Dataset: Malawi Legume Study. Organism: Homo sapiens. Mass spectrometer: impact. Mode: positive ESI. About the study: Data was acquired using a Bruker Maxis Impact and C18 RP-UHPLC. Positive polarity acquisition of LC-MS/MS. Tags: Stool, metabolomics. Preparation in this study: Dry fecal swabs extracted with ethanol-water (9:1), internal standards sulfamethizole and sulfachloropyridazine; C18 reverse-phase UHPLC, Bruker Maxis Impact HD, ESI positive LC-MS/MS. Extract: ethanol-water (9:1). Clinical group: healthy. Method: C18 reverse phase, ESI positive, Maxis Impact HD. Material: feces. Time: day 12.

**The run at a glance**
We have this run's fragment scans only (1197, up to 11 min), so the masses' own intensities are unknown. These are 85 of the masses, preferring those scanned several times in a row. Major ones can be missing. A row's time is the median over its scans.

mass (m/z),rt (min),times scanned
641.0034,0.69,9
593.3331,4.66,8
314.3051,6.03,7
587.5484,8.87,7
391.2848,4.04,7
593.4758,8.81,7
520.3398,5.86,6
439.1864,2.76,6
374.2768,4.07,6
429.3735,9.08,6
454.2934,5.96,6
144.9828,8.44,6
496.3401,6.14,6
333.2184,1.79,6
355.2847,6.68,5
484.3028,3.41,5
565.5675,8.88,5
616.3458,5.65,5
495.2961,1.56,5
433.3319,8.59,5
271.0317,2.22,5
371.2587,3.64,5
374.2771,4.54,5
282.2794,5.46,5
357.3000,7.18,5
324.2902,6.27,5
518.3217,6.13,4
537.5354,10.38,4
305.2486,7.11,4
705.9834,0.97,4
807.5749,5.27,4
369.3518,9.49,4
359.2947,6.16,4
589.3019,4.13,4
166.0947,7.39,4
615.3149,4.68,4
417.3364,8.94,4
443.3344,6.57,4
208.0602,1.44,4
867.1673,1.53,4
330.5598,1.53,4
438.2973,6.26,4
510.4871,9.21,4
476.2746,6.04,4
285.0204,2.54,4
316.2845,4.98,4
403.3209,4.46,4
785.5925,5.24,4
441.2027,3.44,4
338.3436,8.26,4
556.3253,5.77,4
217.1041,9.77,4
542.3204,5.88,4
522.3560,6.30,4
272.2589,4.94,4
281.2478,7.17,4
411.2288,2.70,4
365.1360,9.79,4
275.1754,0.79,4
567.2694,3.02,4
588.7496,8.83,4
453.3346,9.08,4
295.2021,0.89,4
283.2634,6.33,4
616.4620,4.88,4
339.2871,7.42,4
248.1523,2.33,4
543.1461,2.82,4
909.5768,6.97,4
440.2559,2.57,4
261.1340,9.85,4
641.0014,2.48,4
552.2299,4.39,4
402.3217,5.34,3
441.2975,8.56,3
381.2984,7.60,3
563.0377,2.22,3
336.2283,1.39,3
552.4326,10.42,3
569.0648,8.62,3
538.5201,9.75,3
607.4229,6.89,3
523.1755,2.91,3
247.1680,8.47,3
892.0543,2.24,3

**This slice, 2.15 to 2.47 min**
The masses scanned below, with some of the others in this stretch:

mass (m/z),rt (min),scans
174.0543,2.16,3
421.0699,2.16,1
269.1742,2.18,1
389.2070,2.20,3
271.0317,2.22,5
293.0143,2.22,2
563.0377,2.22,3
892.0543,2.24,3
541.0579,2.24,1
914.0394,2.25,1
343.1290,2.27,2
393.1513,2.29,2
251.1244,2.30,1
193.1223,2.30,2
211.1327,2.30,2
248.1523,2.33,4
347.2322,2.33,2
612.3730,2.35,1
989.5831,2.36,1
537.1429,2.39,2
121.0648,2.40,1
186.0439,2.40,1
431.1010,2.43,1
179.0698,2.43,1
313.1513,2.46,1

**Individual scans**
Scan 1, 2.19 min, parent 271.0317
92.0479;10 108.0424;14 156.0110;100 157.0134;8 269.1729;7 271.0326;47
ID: C9H10N4O2S2, seen as [M+H]+. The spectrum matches sulfamethizole, c1cc(S(=O)(=O)Nc2nnc(C)s2)ccc1N (MSI level 2). Isomers are not excluded.
Annotated peaks: 271.0326 = C9H11N4O2S2+ precursor; 156.0110 = C6H6NO2S+ (loss of C3H5N3S); 108.0424 = C4H4N4+•

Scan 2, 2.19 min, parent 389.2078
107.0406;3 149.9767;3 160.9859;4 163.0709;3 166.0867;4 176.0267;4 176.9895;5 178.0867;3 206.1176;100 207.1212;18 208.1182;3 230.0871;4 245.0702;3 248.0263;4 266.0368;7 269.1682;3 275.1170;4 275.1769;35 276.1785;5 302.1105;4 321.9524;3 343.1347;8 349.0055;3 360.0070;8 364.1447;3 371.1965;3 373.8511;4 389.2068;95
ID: Tentative composition C21H29N2O5+. Confidence 0.66.
Structure candidates for C21H28N2O5 [M+H]+, most likely first: CC(NC(CCc1ccccc1)C(=O)O)C(=O)N1C(C(=O)O)CC2CCCC21: 0.46; not listed: 0.54
Annotated peaks: 389.2068 = C21H29N2O5+ precursor; 206.1176 = C12H16NO2+ (loss of C9H13NO3)

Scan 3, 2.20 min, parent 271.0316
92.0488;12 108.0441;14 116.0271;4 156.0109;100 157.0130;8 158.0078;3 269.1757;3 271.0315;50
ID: [M+H]+ of sulfamethizole (C9H10N4O2S2); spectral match. Nc1ccc(S(=O)(=O)Nc2nnc(C)s2)cc1.
Annotated peaks: 271.0315 = C9H11N4O2S2+ precursor; 156.0109 = C6H6NO2S+ (loss of C3H5N3S); 116.0271 = C3H6N3S+ (loss of C6H5NO2S); 108.0441 = C6H6NO+ (loss of C3H5N3OS2); 92.0488 = C6H6N+ (loss of C3H5N3O2S2)

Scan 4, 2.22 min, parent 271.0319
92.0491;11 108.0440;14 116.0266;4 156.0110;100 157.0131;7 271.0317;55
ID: Neutral formula C9H10N4O2S2 ([M+H]+); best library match sulfamethizole, SMILES Cc1nnc(NS(=O)(=O)c2ccc(N)cc2)s1. Regioisomers cannot be ruled out by MS2.
Annotated peaks: 271.0317 = C9H11N4O2S2+ precursor; 156.0110 = C6H6NO2S+ (loss of C3H5N3S); 116.0266 = C3H6N3S+ (loss of C6H5NO2S); 108.0440 = C6H6NO+ (loss of C3H5N3OS2); 92.0491 = C6H6N+ (loss of C3H5N3O2S2)

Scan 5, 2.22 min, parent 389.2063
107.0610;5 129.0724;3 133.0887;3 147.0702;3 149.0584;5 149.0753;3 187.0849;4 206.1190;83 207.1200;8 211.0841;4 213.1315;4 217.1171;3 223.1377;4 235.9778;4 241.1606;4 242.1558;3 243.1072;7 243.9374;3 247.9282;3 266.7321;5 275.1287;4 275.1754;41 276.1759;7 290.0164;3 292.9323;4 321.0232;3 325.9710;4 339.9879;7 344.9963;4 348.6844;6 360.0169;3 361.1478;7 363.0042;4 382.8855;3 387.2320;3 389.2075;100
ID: Tentative composition C21H29N2O5+.

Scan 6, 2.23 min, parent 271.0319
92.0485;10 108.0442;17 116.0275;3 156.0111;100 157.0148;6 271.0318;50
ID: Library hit: sulfamethizole; C9H10N4O2S2; [M+H]+; Cc1nnc(NS(=O)(=O)c2ccc(N)cc2)s1.
Annotated peaks: 271.0318 = C9H11N4O2S2+ precursor; 156.0111 = C6H6NO2S+ (loss of C3H5N3S); 116.0275 = C3H6N3S+ (loss of C6H5NO2S); 108.0442 = C6H6NO+ (loss of C3H5N3OS2); 92.0485 = C6H6N+ (loss of C3H5N3O2S2)

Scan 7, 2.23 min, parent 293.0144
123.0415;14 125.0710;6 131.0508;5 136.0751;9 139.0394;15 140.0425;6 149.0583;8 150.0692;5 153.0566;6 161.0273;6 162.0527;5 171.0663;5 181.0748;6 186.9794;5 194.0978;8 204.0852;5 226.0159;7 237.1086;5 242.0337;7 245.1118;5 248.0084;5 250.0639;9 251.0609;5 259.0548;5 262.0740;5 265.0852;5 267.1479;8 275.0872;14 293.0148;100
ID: Appears at about the same time as scan 1, and the two masses fit one molecule, C9H10N4O2S2, as [M+H]+ there and [M+Na]+ here. So this ion is probably C9H10N4NaO2S2+.

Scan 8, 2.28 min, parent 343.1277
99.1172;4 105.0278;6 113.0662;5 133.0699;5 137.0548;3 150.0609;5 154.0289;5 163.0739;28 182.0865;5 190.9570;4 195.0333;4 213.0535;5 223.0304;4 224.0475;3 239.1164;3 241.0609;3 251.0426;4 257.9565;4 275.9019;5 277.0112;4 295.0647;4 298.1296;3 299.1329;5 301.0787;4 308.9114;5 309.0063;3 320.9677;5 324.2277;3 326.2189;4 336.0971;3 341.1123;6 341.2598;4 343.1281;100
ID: Tentative composition C18H19N2O5+. This scan alone may not settle the call.

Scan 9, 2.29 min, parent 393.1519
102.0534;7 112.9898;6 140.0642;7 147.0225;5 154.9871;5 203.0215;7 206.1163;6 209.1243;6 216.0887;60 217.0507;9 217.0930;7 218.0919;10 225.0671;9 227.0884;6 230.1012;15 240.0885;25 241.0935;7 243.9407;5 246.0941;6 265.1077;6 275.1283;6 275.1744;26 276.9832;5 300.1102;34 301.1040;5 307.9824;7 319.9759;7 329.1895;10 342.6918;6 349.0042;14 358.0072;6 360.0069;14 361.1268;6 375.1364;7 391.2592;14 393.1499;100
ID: Tentative composition C16H21N6O6+. This scan alone may not settle the call.

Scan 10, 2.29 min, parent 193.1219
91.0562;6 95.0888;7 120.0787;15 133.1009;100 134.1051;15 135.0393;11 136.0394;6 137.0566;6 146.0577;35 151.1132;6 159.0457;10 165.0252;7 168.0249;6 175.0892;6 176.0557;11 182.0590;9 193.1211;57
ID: The ion is C12H17O2+. This scan alone may not settle the call. Confidence 0.97.
Annotated peaks: 193.1211 = C12H17O2+ precursor; 133.1009 = C10H13+ (loss of C2H4O2)

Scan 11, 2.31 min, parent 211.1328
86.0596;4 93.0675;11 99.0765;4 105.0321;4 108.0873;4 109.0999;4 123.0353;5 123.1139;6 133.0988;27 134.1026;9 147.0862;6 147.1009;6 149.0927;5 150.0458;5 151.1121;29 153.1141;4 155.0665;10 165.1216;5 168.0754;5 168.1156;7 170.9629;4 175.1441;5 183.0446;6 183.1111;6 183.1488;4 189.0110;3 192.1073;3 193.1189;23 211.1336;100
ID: The ion is C12H19O3+.

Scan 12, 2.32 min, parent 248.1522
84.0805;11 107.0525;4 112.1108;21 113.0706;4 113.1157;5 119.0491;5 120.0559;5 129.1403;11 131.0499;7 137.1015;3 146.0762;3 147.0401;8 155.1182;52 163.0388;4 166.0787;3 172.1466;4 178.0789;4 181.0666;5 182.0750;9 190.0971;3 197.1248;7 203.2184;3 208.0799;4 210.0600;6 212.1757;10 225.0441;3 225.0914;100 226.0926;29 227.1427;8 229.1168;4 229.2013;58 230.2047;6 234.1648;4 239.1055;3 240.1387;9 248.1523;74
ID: Fragments with one fitting formula: 155.1182 C8H15N2O+, 84.0805 C5H10N+.

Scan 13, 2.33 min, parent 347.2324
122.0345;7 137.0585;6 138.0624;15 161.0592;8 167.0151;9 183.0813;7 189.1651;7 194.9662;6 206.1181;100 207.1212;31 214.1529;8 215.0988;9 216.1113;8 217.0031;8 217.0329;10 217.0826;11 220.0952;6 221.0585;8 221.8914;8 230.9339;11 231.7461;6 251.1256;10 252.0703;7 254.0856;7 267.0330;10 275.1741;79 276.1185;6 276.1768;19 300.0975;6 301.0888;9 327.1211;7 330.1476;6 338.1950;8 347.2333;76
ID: Tentative composition C20H31N2O3+. Confidence 0.61.
Annotated peaks: 347.2333 = C20H31N2O3+ precursor; 275.1741 = C16H23N2O2+ (loss of C4H8O); 206.1181 = C12H16NO2+ (loss of C8H15NO); 161.0592 = C10H9O2+ (loss of C10H22N2O); 137.0585 = C8H9O2+

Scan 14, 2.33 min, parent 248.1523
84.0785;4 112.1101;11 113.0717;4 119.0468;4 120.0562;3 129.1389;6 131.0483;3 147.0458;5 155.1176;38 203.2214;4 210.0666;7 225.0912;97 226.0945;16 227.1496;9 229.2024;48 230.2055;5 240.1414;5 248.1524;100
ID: Fragments with one fitting formula: 155.1176 C8H15N2O+, 129.1389 C7H17N2+.

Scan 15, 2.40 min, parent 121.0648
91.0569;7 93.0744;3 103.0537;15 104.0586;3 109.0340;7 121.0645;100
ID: The ion is C8H9O+.

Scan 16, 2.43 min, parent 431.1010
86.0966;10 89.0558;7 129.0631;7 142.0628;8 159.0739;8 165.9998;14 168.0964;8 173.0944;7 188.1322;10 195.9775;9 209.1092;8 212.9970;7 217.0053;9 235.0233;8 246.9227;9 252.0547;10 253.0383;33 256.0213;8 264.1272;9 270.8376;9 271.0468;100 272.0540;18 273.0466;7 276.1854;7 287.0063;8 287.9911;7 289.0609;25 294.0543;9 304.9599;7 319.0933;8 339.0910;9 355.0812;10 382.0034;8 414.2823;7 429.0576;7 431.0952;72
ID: Fragments with one fitting formula: 86.0966 C5H12N+.

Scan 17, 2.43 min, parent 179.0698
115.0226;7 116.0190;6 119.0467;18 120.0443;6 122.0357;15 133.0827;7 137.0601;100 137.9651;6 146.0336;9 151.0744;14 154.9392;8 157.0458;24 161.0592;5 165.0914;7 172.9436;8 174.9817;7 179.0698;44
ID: Likely formula C10H10O3 ([M+H]+, ion C10H11O3+). Confidence 0.82.
Annotated peaks: 179.0698 = C10H11O3+ precursor; 161.0592 = C10H9O2+ (loss of H2O); 151.0744 = C9H11O2+ (loss of CO); 137.0601 = C8H9O2+ (loss of C2H2O); 122.0357 = C7H6O2+•

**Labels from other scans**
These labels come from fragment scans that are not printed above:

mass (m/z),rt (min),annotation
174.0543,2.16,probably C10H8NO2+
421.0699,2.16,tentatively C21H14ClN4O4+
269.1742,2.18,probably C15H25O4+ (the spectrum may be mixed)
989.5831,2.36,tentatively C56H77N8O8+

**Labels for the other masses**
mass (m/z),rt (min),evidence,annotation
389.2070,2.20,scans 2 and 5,tentatively C21H29N2O5+
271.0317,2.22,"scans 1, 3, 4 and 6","putatively sulfamethizole, C9H10N4O2S2 [M+H]+, often an added standard"
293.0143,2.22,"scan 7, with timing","probably [M+Na]+ of the molecule that gives 271.0317 (putatively sulfamethizole), often an added standard"
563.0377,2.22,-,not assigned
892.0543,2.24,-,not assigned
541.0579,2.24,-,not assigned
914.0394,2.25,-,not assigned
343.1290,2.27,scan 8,tentatively C18H19N2O5+
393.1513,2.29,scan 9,tentatively C16H21N6O6+
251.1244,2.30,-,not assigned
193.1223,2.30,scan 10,probably C12H17O2+
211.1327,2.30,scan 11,probably C12H19O3+
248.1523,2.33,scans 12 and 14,not assigned
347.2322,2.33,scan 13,tentatively C20H31N2O3+
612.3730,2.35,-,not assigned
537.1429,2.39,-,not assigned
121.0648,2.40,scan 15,probably C8H9O+
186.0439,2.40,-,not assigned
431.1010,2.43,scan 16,not assigned
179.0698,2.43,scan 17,probably C10H10O3 [M+H]+
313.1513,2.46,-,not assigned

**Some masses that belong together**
- At 2.22 min, 2 masses probably come from one molecule, putatively sulfamethizole (C9H10N4O2S2), often an added standard: 271.0317 [M+H]+ and 293.0143 [M+Na]+.